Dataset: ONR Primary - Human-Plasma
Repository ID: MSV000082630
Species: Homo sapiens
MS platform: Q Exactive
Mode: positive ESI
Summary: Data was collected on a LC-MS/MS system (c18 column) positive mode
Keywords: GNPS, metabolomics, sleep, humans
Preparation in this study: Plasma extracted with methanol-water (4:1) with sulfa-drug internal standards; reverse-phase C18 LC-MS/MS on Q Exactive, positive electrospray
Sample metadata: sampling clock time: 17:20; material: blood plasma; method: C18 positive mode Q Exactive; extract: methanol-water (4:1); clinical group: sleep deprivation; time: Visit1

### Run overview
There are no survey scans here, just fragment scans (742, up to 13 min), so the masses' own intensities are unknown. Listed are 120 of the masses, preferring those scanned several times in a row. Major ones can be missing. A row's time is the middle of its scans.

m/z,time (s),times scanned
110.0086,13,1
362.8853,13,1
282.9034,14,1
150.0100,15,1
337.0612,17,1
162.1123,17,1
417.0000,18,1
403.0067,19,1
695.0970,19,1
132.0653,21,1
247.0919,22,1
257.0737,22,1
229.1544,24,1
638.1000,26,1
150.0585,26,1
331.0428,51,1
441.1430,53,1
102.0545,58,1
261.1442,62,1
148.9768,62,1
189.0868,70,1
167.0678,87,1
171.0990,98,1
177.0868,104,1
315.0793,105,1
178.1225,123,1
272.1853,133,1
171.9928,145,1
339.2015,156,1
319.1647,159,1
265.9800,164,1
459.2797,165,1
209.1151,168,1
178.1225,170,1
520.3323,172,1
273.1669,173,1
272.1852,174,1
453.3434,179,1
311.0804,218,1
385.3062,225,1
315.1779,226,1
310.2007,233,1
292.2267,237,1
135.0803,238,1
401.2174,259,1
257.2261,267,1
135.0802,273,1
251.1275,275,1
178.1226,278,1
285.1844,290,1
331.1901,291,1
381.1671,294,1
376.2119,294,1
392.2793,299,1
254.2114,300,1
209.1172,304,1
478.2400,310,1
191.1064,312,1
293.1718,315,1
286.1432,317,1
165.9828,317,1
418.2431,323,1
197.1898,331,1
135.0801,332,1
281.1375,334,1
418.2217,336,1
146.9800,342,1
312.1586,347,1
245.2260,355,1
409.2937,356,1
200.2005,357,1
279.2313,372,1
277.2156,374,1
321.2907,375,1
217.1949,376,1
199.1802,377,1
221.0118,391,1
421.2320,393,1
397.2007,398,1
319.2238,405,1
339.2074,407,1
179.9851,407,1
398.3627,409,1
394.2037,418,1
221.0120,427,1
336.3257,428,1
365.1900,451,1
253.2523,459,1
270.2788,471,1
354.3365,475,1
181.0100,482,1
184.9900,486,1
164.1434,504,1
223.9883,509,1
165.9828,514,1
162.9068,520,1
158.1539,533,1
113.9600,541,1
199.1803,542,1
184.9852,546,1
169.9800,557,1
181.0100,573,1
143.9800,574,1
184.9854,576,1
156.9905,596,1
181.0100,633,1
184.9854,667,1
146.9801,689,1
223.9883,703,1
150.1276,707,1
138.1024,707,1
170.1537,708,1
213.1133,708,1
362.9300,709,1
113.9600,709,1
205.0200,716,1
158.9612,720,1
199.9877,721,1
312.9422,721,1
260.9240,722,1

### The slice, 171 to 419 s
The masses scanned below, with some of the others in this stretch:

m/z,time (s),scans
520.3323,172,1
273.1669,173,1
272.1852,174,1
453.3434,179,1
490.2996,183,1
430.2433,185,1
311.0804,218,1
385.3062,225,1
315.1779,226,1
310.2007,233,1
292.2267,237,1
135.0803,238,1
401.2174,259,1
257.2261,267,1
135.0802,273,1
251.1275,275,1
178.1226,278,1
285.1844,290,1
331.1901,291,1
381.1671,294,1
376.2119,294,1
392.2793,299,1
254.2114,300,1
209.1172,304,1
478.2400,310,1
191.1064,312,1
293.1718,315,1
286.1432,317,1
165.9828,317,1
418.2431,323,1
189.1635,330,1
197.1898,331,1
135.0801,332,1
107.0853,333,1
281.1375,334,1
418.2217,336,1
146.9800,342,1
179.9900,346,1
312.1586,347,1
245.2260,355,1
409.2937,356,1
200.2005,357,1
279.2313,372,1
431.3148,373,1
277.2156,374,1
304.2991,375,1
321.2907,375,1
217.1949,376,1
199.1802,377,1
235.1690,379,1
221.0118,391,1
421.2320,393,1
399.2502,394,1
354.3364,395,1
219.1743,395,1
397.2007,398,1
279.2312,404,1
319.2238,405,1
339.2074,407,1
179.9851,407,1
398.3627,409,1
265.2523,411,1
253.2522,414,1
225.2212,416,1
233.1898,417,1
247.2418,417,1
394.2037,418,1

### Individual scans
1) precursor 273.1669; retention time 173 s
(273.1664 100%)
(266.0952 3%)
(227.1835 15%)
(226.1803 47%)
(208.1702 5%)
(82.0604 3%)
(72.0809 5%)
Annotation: Composition C12H26NaO5+; not identified further. This ion alone may not settle the call.

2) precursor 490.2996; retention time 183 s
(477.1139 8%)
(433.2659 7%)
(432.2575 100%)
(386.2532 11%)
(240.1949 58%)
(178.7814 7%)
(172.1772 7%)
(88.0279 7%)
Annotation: Ranked ion formulas (unconfirmed): C24H44NO9+, score 0.19. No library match.

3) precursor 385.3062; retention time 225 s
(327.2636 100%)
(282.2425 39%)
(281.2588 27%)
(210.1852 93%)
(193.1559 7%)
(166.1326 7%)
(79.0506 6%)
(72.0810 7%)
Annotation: Ranked ion formulas (unconfirmed): C21H41N2O4+, score 0.83. Top candidate: [M+H]+ of C21H40N2O4. Under C21H41N2O4+: assigned product ions: 327.2636 C18H35N2O3+, 282.2425 C17H32NO2+, 281.2588 C17H33N2O+, 210.1852 C13H24NO+, 72.0810 C4H10N+. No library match.

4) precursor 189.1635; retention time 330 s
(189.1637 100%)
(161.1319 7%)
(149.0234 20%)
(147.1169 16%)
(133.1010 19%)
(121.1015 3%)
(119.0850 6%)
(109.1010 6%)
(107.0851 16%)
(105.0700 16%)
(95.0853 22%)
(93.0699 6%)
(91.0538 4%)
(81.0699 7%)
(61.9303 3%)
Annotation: Composition C14H21+; not identified further. Confidence 1.00.
Assigned peaks: 81.0699: C6H9+ loss of C8H12; 91.0538: C7H7+ loss of C7H14; 93.0699: C7H9+ loss of C7H12; 95.0853: C7H11+ loss of C7H10; 105.0700: C8H9+ loss of C6H12; 107.0851: C8H11+ loss of C6H10; 109.1010: C8H13+ loss of C6H8; 119.0850: C9H11+ loss of C5H10; 121.1015: C9H13+ loss of C5H8; 133.1010: C10H13+ loss of C4H8; 147.1169: C11H15+ loss of C3H6; 161.1319: C12H17+ loss of C2H4; 189.1637: precursor

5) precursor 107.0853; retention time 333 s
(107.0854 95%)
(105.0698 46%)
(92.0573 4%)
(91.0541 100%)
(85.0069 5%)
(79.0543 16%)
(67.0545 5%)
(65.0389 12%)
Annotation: Composition C8H11+; not identified further. Confidence 1.00.
Assigned peaks: 65.0389: C5H5+ loss of C3H6; 67.0545: C5H7+ loss of C3H4; 79.0543: C6H7+ loss of C2H4; 91.0541: C7H7+ loss of CH4; 107.0854: precursor

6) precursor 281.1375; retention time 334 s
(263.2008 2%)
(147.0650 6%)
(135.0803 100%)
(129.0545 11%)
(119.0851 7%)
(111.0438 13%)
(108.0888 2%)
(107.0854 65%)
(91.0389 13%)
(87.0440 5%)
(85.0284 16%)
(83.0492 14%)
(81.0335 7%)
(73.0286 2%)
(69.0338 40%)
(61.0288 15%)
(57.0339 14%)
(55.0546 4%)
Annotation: Composition C15H21O5+; not identified further. Confidence 1.00.
Structure candidates for C15H22O6 [M+H-H2O]+, most likely first: Cc1ccc(C2OC(CO)C(O)C(C(O)CO)O2)cc1C (27%); Cc1ccc(C2OCC(O)C(C(O)C(O)CO)O2)cc1C (9%); Cc1ccc(C2OCC(O)C(C(O)C(O)CO)O2)c(C)c1 (7%); not listed (57%)
Assigned peaks: 55.0546: C4H7+; 57.0339: C3H5O+; 61.0288: C2H5O2+; 69.0338: C4H5O+; 81.0335: C5H5O+; 83.0492: C5H7O+ loss of C10H14O4; 85.0284: C4H5O2+ loss of C11H16O3; 87.0440: C4H7O2+ loss of C11H14O3; 91.0389: C3H7O3+ loss of C12H14O2; 107.0854: C8H11+ loss of C7H10O5; 111.0438: C6H7O2+ loss of C9H14O3; 119.0851: C9H11+ loss of C6H10O5; 129.0545: C6H9O3+ loss of C9H12O2; 135.0803: C9H11O+ loss of C6H10O4; 147.0650: C6H11O4+ loss of C9H10O

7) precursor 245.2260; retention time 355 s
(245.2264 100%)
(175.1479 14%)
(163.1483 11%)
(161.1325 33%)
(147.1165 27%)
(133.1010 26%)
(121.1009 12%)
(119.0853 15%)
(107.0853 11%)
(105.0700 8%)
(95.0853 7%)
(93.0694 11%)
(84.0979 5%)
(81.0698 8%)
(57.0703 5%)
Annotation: Composition C18H29+; not identified further. Confidence 1.00.
Assigned peaks: 57.0703: C4H9+ loss of C14H20; 81.0698: C6H9+ loss of C12H20; 93.0694: C7H9+ loss of C11H20; 95.0853: C7H11+ loss of C11H18; 105.0700: C8H9+ loss of C10H20; 107.0853: C8H11+ loss of C10H18; 119.0853: C9H11+ loss of C9H18; 121.1009: C9H13+ loss of C9H16; 133.1010: C10H13+ loss of C8H16; 147.1165: C11H15+ loss of C7H14; 161.1325: C12H17+ loss of C6H12; 163.1483: C12H19+ loss of C6H10; 175.1479: C13H19+ loss of C5H10; 245.2264: precursor

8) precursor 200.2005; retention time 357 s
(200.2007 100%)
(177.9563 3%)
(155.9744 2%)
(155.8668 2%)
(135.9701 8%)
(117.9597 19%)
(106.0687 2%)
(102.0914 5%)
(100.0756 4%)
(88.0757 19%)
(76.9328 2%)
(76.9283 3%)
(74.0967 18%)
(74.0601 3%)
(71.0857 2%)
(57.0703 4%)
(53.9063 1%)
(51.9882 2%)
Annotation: Ion C12H26NO+, likely [M+H]+ of C12H25NO; structure open. Confidence 0.98. Class: Fatty Acyls.
Structure candidates for C12H25NO [M+H]+, most likely first: N,N-diethyloctanamide, CCCCCCCC(=O)N(CC)CC (9%); Dodecanamide, CCCCCCCCCCCC(N)=O (7%); not listed (84%)
Assigned peaks: 57.0703: C4H9+ loss of C8H17NO; 71.0857: C5H11+ loss of C7H15NO; 74.0601: C3H8NO+ loss of C9H18; 74.0967: C4H12N+ loss of C8H14O; 88.0757: C4H10NO+ loss of C8H16; 100.0756: C5H10NO+ loss of C7H16; 102.0914: C5H12NO+ loss of C7H14; 200.2007: precursor

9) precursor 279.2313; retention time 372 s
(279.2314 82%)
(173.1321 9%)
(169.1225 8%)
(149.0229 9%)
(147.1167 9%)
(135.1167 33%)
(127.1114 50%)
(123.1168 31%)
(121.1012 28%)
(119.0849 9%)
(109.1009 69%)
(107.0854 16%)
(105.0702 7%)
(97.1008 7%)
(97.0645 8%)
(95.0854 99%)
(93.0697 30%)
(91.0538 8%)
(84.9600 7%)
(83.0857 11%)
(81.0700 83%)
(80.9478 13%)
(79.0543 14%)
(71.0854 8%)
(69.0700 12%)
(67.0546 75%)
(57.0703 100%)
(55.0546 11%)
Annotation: Composition C18H31O2+; not identified further. Confidence 1.00. Class: Fatty Acyls.
Assigned peaks: 55.0546: C4H7+; 57.0703: C4H9+; 67.0546: C5H7+; 69.0700: C5H9+; 71.0854: C5H11+; 79.0543: C6H7+; 81.0700: C6H9+ loss of C12H22O2; 83.0857: C6H11+ loss of C12H20O2; 91.0538: C7H7+ loss of C11H24O2; 93.0697: C7H9+ loss of C11H22O2; 95.0854: C7H11+ loss of C11H20O2; 97.0645: C6H9O+ loss of C12H22O; 97.1008: C7H13+ loss of C11H18O2; 105.0702: C8H9+ loss of C10H22O2; 107.0854: C8H11+ loss of C10H20O2; 109.1009: C8H13+ loss of C10H18O2; 119.0849: C9H11+ loss of C9H20O2; 121.1012: C9H13+ loss of C9H18O2; 123.1168: C9H15+ loss of C9H16O2; 127.1114: C8H15O+ loss of C10H16O; 135.1167: C10H15+ loss of C8H16O2; 147.1167: C11H15+ loss of C7H16O2; 169.1225: C10H17O2+ loss of C8H14; 279.2314: precursor

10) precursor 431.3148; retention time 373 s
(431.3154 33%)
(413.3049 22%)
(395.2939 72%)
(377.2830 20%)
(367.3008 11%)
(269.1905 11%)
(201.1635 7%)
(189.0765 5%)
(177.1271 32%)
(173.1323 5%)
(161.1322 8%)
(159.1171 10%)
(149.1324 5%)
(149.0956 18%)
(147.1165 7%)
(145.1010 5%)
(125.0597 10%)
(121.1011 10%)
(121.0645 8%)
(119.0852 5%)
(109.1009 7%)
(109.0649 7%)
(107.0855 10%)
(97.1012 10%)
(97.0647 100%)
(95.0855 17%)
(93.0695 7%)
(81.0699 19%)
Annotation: C27H42O4, [M+H]+: CC(CCCC(C)C1CCC2C3C(O)CC4=CC(=O)CCC4(C)C3CCC12C)C(=O)O or an isomer (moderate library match). The isomer CC(CCCC(C)C1CCC2C3C(O)C=C4CC(=O)CCC4(C)C3CCC12C)C(=O)O fits about as well.
Assigned peaks: 81.0699: C6H9+; 95.0855: C7H11+; 97.0647: C6H9O+; 107.0855: C8H11+; 109.1009: C8H13+; 119.0852: C9H11+; 121.1011: C9H13+; 125.0597: C7H9O2+; 145.1010: C11H13+; 147.1165: C11H15+; 149.0956: C10H13O+; 159.1171: C12H15+; 173.1323: C13H17+; 177.1271: C12H17O+; 201.1635: C15H21+; 269.1905: C19H25O+ loss of C8H18O3; 377.2830: C27H37O+ loss of 3 H2O; 395.2939: C27H39O2+ loss of 2 H2O; 413.3049: C27H41O3+ loss of H2O; 431.3154: precursor

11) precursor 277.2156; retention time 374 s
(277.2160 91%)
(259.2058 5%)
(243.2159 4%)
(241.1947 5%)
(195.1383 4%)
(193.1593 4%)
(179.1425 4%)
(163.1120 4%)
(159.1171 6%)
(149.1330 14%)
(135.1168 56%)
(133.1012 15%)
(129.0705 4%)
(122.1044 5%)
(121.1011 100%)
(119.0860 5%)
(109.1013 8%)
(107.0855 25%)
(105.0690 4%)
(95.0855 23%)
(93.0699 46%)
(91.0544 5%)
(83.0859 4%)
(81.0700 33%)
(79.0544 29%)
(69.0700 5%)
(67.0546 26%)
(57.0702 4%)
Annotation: Composition C18H29O2+; not identified further. Confidence 1.00. Class: Fatty Acyls.
Assigned peaks: 57.0702: C4H9+; 67.0546: C5H7+; 69.0700: C5H9+; 79.0544: C6H7+ loss of C12H22O2; 81.0700: C6H9+ loss of C12H20O2; 91.0544: C7H7+ loss of C11H22O2; 93.0699: C7H9+ loss of C11H20O2; 95.0855: C7H11+ loss of C11H18O2; 107.0855: C8H11+ loss of C10H18O2; 109.1013: C8H13+ loss of C10H16O2; 119.0860: C9H11+ loss of C9H18O2; 121.1011: C9H13+ loss of C9H16O2; 133.1012: C10H13+ loss of C8H16O2; 135.1168: C10H15+ loss of C8H14O2; 149.1330: C11H17+ loss of C7H12O2; 159.1171: C12H15+ loss of C6H14O2; 163.1120: C11H15O+ loss of C7H14O; 179.1425: C12H19O+ loss of C6H10O; 193.1593: C13H21O+ loss of C5H8O; 195.1383: C12H19O2+ loss of C6H10; 241.1947: C18H25+ loss of 2 H2O; 259.2058: C18H27O+ loss of H2O; 277.2160: precursor

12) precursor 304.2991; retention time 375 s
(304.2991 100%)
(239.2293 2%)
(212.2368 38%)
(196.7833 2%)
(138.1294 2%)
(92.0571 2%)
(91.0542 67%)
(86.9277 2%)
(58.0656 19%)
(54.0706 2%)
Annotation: Benzododecinium, CCCCCCCCCCCC[N+](C)(C)Cc1ccccc1 or a close isomer (C21H38N, [M]+). Confidence 0.96. Class: Benzene and substituted derivatives.
Assigned peaks: 58.0656: C3H8N+; 91.0542: C7H7+; 212.2368: C14H30N+ loss of C7H8; 304.2991: precursor

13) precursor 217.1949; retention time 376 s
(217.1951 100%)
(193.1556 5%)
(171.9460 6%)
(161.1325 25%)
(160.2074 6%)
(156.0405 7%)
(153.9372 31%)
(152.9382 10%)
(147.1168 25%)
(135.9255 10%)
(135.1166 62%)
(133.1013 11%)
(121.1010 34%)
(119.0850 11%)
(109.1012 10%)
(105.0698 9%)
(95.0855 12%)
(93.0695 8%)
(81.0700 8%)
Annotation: Composition C16H25+; not identified further. Confidence 1.00.
Assigned peaks: 81.0700: C6H9+ loss of C10H16; 93.0695: C7H9+ loss of C9H16; 95.0855: C7H11+ loss of C9H14; 105.0698: C8H9+ loss of C8H16; 109.1012: C8H13+ loss of C8H12; 119.0850: C9H11+ loss of C7H14; 121.1010: C9H13+ loss of C7H12; 133.1013: C10H13+ loss of C6H12; 135.1166: C10H15+ loss of C6H10; 147.1168: C11H15+ loss of C5H10; 161.1325: C12H17+ loss of C4H8; 217.1951: precursor

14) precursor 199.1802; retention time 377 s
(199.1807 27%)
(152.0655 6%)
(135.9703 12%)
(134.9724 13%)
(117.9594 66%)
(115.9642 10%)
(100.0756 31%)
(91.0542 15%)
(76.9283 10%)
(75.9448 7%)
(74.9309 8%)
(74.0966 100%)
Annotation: Ion C11H23N2O+, likely [M+H]+ of C11H22N2O; structure open. Confidence 0.93. Class: Organic carbonic acids and derivatives.
Structure candidates for C11H22N2O [M+H]+, most likely first: 3-cyclohexyl-1,1-diethylurea, CCN(CC)C(=O)NC1CCCCC1 (38%); not listed (62%)
Assigned peaks: 74.0966: C4H12N+ loss of C7H11NO; 91.0542: C7H7+; 100.0756: C5H10NO+ loss of C6H13N; 199.1807: precursor

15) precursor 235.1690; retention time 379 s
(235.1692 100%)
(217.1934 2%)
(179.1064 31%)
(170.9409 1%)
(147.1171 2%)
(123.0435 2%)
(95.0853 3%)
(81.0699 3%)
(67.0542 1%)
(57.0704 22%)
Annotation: Composition C15H23O2+; not identified further. Confidence 1.00.
Assigned peaks: 57.0704: C4H9+ loss of C11H14O2; 67.0542: C5H7+ loss of C10H16O2; 81.0699: C6H9+ loss of C9H14O2; 95.0853: C7H11+ loss of C8H12O2; 123.0435: C7H7O2+ loss of C8H16; 147.1171: C11H15+ loss of C4H8O2; 179.1064: C11H15O2+ loss of C4H8; 235.1692: precursor

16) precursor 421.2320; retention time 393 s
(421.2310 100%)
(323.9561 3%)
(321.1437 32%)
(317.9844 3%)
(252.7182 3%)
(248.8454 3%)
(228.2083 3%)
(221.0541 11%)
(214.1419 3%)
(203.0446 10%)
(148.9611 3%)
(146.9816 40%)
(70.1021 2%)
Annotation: Ion C18H39NaO7P+, likely [M+Na]+ of C18H39O7P; structure open. Confidence 0.98. Class: Organic phosphoric acids and derivatives.
Structure candidates for C18H39O7P [M+Na]+, most likely first: Tri(butoxyethyl)phosphate, CCCCOCCOP(=O)(OCCOCCCC)OCCOCCCC (17%); not listed (83%)
Assigned peaks: 146.9816: C2H5NaO4P+; 148.9611: CH3NaO5P+; 203.0446: C6H13NaO4P+; 221.0541: C6H15NaO5P+; 321.1437: C12H27NaO6P+ loss of C6H12O; 421.2310: precursor

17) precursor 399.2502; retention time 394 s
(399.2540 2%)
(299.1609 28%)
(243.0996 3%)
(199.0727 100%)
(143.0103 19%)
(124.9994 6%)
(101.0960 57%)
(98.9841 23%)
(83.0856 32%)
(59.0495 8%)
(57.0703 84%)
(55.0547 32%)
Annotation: Appears at about the same time as scan 16, and the two masses fit one molecule, C18H39O7P, as [M+Na]+ there and [M+H]+ here. Tri(butoxyethyl)phosphate, CCCCOCCOP(=O)(OCCOCCCC)OCCOCCCC; C18H39O7P, [M+H]+. No standard was run. Confidence 0.97. Class: Organic phosphoric acids and derivatives.
Structure candidates for C18H39O7P [M+H]+, most likely first: Tri(butoxyethyl)phosphate, CCCCOCCOP(=O)(OCCOCCCC)OCCOCCCC (97%); not listed (3%)
Assigned peaks: 55.0547: C4H7+; 57.0703: C4H9+ (piece *CCCC); 59.0495: C3H7O+; 83.0856: C6H11+; 98.9841: H4O4P+; 101.0960: C6H13O+ (piece *CCOCCCC); 124.9994: C2H6O4P+; 143.0103: C2H8O5P+; 199.0727: C6H16O5P+; 299.1609: C12H28O6P+ (piece *OP(=O)(OCCOCCCC)OCCOCCCC); 399.2540: precursor

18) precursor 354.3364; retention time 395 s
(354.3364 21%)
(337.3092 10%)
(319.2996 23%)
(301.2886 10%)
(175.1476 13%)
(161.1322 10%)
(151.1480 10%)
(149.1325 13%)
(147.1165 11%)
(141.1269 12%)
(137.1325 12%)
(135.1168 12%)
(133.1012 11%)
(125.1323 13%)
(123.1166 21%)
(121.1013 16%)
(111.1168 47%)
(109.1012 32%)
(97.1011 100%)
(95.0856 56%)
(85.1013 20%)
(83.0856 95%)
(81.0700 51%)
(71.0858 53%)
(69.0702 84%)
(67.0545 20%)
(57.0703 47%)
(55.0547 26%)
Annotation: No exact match. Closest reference: FA 22:1 amide ([M+H]+ 338.3417), shifted by +15.9949 (+O). So [M+H]+ of C22H43NO2. Reads as an extra oxygen (hydroxylated or oxidized form). The link is tentative.
Assigned peaks: 55.0547: C4H7+; 57.0703: C4H9+; 67.0545: C5H7+; 69.0702: C5H9+; 71.0858: C5H11+; 81.0700: C6H9+; 83.0856: C6H11+; 85.1013: C6H13+; 95.0856: C7H11+; 97.1011: C7H13+; 109.1012: C8H13+; 111.1168: C8H15+; 121.1013: C9H13+; 123.1166: C9H15+; 125.1323: C9H17+; 135.1168: C10H15+; 137.1325: C10H17+; 141.1269: C9H17O+; 149.1325: C11H17+; 319.2996: C22H39O+ loss of H2O + NH3; 337.3092: C22H41O2+ loss of NH3; 354.3364: precursor

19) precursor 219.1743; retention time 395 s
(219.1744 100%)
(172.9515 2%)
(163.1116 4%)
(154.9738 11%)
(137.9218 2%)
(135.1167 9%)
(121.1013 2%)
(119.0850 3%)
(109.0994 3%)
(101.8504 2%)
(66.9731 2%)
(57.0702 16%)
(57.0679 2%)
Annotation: Composition C15H23O+; not identified further. Confidence 0.96.
Structure candidates for C15H22O [M+H]+, most likely first: 2-methyl-6-(4-methylcyclohexa-2,4-dien-1-yl)hept-2-en-4-one, CC(C)=CC(=O)CC(C)C1C=CC(C)=CC1 (13%); alpha-Atlantone, CC(C)=CC(=O)C=C(C)C1CC=C(C)CC1 (5%); not listed (82%)
Assigned peaks: 57.0702: C4H9+ loss of C11H14O; 119.0850: C9H11+ loss of C6H12O; 121.1013: C9H13+ loss of C6H10O; 135.1167: C10H15+ loss of C5H8O; 163.1116: C11H15O+ loss of C4H8; 219.1744: precursor

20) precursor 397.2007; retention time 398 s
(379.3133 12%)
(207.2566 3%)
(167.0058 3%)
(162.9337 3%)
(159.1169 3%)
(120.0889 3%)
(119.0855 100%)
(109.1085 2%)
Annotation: Low-mass fragments fit 119.0855 C9H11+. Ranked ion formulas (unconfirmed): C24H29O5+, score 0.73. Top candidate: [M+H]+ of C24H28O5. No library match.

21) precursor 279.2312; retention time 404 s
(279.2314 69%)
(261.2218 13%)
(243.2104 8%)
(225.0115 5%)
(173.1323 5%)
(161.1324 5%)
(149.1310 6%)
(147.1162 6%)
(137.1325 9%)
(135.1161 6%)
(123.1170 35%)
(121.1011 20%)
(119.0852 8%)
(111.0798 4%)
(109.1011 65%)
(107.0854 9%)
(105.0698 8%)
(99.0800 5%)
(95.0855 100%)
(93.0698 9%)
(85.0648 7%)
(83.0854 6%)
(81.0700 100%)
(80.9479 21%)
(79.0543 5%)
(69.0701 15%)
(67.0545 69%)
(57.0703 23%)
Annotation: Composition C18H31O2+; not identified further. Confidence 1.00. Class: Fatty Acyls.
Assigned peaks: 57.0703: C4H9+; 67.0545: C5H7+; 69.0701: C5H9+; 79.0543: C6H7+; 81.0700: C6H9+ loss of C12H22O2; 83.0854: C6H11+ loss of C12H20O2; 85.0648: C5H9O+ loss of C13H22O; 93.0698: C7H9+ loss of C11H22O2; 95.0855: C7H11+ loss of C11H20O2; 99.0800: C6H11O+ loss of C12H20O; 105.0698: C8H9+ loss of C10H22O2; 107.0854: C8H11+ loss of C10H20O2; 109.1011: C8H13+ loss of C10H18O2; 111.0798: C7H11O+ loss of C11H20O; 119.0852: C9H11+ loss of C9H20O2; 121.1011: C9H13+ loss of C9H18O2; 123.1170: C9H15+ loss of C9H16O2; 135.1161: C10H15+ loss of C8H16O2; 137.1325: C10H17+ loss of C8H14O2; 147.1162: C11H15+ loss of C7H16O2; 161.1324: C12H17+ loss of C6H14O2; 243.2104: C18H27+ loss of 2 H2O; 261.2218: C18H29O+ loss of H2O; 279.2314: precursor

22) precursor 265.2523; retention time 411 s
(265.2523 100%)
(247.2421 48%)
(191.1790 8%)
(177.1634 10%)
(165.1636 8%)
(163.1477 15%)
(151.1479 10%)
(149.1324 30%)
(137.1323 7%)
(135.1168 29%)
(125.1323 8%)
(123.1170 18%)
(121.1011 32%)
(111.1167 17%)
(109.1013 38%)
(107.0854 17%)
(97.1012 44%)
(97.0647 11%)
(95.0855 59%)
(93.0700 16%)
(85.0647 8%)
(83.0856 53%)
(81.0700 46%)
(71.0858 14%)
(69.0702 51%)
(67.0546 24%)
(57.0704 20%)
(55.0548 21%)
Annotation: [M+H-H2O]+ of FA 18:1, C18H34O2; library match, given at the level the spectrum supports. Compound class: fatty acid.
Assigned peaks: 55.0548: C4H7+; 57.0704: C4H9+; 67.0546: C5H7+ loss of C13H26O; 69.0702: C5H9+ loss of C13H24O; 71.0858: C5H11+ loss of C13H22O; 81.0700: C6H9+ loss of C12H24O; 83.0856: C6H11+ loss of C12H22O; 85.0647: C5H9O+ loss of C13H24; 93.0700: C7H9+ loss of C11H24O; 95.0855: C7H11+ loss of C11H22O; 97.0647: C6H9O+ loss of C12H24; 97.1012: C7H13+ loss of C11H20O; 107.0854: C8H11+ loss of C10H22O; 109.1013: C8H13+ loss of C10H20O; 111.1167: C8H15+ loss of C10H18O; 121.1011: C9H13+ loss of C9H20O; 123.1170: C9H15+ loss of C9H18O; 125.1323: C9H17+ loss of C9H16O; 135.1168: C10H15+ loss of C8H18O; 137.1323: C10H17+ loss of C8H16O; 149.1324: C11H17+ loss of C7H16O; 151.1479: C11H19+ loss of C7H14O; 163.1477: C12H19+ loss of C6H14O; 165.1636: C12H21+ loss of C6H12O; 177.1634: C13H21+ loss of C5H12O; 191.1790: C14H23+ loss of C4H10O; 247.2421: C18H31+ loss of H2O; 265.2523: precursor

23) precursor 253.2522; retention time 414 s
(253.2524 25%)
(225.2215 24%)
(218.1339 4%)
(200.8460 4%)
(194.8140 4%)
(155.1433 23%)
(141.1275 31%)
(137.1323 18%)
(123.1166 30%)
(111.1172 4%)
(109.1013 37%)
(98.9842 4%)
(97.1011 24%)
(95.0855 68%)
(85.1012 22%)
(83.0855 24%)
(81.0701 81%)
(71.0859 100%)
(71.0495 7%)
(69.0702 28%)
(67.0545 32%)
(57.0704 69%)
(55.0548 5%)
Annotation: Composition C17H33O+; not identified further. Confidence 1.00. Class: Fatty Acyls.
Assigned peaks: 55.0548: C4H7+ loss of C13H26O; 57.0704: C4H9+ loss of C13H24O; 67.0545: C5H7+ loss of C12H26O; 69.0702: C5H9+ loss of C12H24O; 71.0495: C4H7O+ loss of C13H26; 71.0859: C5H11+ loss of C12H22O; 81.0701: C6H9+ loss of C11H24O; 83.0855: C6H11+ loss of C11H22O; 85.1012: C6H13+ loss of C11H20O; 95.0855: C7H11+ loss of C10H22O; 97.1011: C7H13+ loss of C10H20O; 109.1013: C8H13+ loss of C9H20O; 123.1166: C9H15+ loss of C8H18O; 137.1323: C10H17+ loss of C7H16O; 141.1275: C9H17O+ loss of C8H16; 155.1433: C10H19O+ loss of C7H14; 225.2215: C15H29O+ loss of C2H4; 253.2524: precursor

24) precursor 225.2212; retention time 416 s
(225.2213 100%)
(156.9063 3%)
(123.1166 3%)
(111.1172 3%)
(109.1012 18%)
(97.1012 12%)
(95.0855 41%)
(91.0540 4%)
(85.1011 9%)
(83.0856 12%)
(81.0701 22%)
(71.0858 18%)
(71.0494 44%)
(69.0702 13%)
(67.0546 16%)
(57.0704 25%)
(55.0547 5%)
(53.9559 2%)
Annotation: Composition C15H29O+; not identified further. Confidence 1.00.
Assigned peaks: 55.0547: C4H7+ loss of C11H22O; 57.0704: C4H9+ loss of C11H20O; 67.0546: C5H7+ loss of C10H22O; 69.0702: C5H9+ loss of C10H20O; 71.0494: C4H7O+ loss of C11H22; 71.0858: C5H11+ loss of C10H18O; 81.0701: C6H9+ loss of C9H20O; 83.0856: C6H11+ loss of C9H18O; 85.1011: C6H13+ loss of C9H16O; 95.0855: C7H11+ loss of C8H18O; 97.1012: C7H13+ loss of C8H16O; 109.1012: C8H13+ loss of C7H16O; 111.1172: C8H15+ loss of C7H14O; 123.1166: C9H15+ loss of C6H14O; 225.2213: precursor

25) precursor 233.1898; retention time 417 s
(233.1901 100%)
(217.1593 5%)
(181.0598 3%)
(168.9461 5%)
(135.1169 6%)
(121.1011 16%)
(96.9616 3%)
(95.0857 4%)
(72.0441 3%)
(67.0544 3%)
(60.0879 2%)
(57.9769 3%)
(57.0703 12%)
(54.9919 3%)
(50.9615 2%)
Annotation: Composition C16H25O+; not identified further. Confidence 0.98. Class: Prenol lipids.
Structure candidates for C16H24O [M+H]+, most likely first: 1-(2,6,6-Trimethyl-2-cyclohexen-1-yl)-1,6-heptadien-3-one, C=CCCC(=O)C=CC1C(C)=CCCC1(C)C (39%); C#CC1(O)C(C)CC=C2C(C)(C)CCCC21C (3%); not listed (58%)
Assigned peaks: 57.0703: C4H9+ loss of C12H16O; 67.0544: C5H7+ loss of C11H18O; 95.0857: C7H11+ loss of C9H14O; 121.1011: C9H13+ loss of C7H12O; 135.1169: C10H15+ loss of C6H10O; 217.1593: C15H21O+ loss of CH4; 233.1901: precursor

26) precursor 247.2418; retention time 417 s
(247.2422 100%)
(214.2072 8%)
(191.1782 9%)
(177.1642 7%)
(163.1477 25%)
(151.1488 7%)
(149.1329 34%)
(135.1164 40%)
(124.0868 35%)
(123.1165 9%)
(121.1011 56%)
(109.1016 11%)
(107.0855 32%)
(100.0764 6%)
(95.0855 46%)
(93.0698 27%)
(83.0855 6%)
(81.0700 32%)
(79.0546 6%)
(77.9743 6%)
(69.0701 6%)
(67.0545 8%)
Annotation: Composition C18H31+; not identified further. Confidence 1.00.
Assigned peaks: 67.0545: C5H7+ loss of C13H24; 69.0701: C5H9+ loss of C13H22; 79.0546: C6H7+ loss of C12H24; 81.0700: C6H9+ loss of C12H22; 83.0855: C6H11+ loss of C12H20; 93.0698: C7H9+ loss of C11H22; 95.0855: C7H11+ loss of C11H20; 107.0855: C8H11+ loss of C10H20; 109.1016: C8H13+ loss of C10H18; 121.1011: C9H13+ loss of C9H18; 123.1165: C9H15+ loss of C9H16; 135.1164: C10H15+ loss of C8H16; 149.1329: C11H17+ loss of C7H14; 151.1488: C11H19+ loss of C7H12; 163.1477: C12H19+ loss of C6H12; 177.1642: C13H21+ loss of C5H10; 247.2422: precursor

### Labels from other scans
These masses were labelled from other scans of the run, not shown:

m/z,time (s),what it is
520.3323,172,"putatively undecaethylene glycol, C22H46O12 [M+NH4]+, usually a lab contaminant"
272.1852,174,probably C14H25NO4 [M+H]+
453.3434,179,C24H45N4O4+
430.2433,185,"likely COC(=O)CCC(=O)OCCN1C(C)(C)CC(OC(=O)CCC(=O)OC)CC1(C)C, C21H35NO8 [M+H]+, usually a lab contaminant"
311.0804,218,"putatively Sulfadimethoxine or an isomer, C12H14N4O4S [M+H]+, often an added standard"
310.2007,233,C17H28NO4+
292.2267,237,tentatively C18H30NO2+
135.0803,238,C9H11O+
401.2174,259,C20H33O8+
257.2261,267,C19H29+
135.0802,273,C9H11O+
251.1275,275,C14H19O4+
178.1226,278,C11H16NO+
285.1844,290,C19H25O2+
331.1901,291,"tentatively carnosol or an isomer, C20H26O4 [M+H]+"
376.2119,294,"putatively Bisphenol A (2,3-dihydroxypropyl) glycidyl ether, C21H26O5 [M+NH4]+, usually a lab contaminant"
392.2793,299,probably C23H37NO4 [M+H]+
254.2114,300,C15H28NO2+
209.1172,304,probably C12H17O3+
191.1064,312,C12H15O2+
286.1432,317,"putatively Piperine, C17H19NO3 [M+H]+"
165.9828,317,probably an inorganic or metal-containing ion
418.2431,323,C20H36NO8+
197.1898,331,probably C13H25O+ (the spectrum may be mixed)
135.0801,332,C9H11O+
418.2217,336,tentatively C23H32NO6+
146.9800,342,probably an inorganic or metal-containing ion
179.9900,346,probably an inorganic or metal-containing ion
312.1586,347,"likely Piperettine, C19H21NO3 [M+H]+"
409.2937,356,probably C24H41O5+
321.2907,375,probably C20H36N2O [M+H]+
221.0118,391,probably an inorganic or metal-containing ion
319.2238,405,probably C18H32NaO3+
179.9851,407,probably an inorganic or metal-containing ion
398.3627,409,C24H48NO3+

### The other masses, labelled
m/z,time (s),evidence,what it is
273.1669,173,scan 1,probably C12H26NaO5+
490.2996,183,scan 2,unlabelled
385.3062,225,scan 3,unlabelled
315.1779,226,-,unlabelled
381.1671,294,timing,"probably [M+Na]+ of the molecule that gives 376.2119 (C21H26O5), usually a lab contaminant"
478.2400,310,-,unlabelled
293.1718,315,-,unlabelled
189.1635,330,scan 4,C14H21+
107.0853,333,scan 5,C8H11+
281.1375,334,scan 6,C15H21O5+
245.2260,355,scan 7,C18H29+
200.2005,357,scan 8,probably C12H25NO [M+H]+
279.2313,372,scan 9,C18H31O2+
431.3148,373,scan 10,"tentatively CC(CCCC(C)C1CCC2C3C(O)CC4=CC(=O)CCC4(C)C3CCC12C)C(=O)O or an isomer, C27H42O4 [M+H]+"
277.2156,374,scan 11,C18H29O2+
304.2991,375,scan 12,"Benzododecinium or an isomer, C21H38N [M]+, usually a lab contaminant"
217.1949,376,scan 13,C16H25+
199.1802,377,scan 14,probably C11H22N2O [M+H]+
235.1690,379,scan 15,C15H23O2+
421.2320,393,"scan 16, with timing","probably [M+Na]+ of the molecule that gives 399.2502 (Tri(butoxyethyl)phosphate), usually a lab contaminant"
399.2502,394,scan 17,"Tri(butoxyethyl)phosphate, C18H39O7P [M+H]+, usually a lab contaminant"
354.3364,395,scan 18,probably C22H43NO2 [M+H]+
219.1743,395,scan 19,C15H23O+
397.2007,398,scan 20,unlabelled
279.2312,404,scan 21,C18H31O2+
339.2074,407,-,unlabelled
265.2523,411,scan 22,"putatively FA 18:1, C18H34O2 [M+H-H2O]+"
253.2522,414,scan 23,C17H33O+
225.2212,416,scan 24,C15H29O+
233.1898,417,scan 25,C16H25O+
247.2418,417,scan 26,C18H31+
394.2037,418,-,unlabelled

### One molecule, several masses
- At 294 s, 2 masses probably come from one molecule, putatively Bisphenol A (2,3-dihydroxypropyl) glycidyl ether (C21H26O5), usually a lab contaminant: 376.2119 [M+NH4]+ and 381.1671 [M+Na]+.
- At 394 s, 2 masses probably come from one molecule, Tri(butoxyethyl)phosphate (C18H39O7P), usually a lab contaminant: 399.2502 [M+H]+ and 421.2320 [M+Na]+.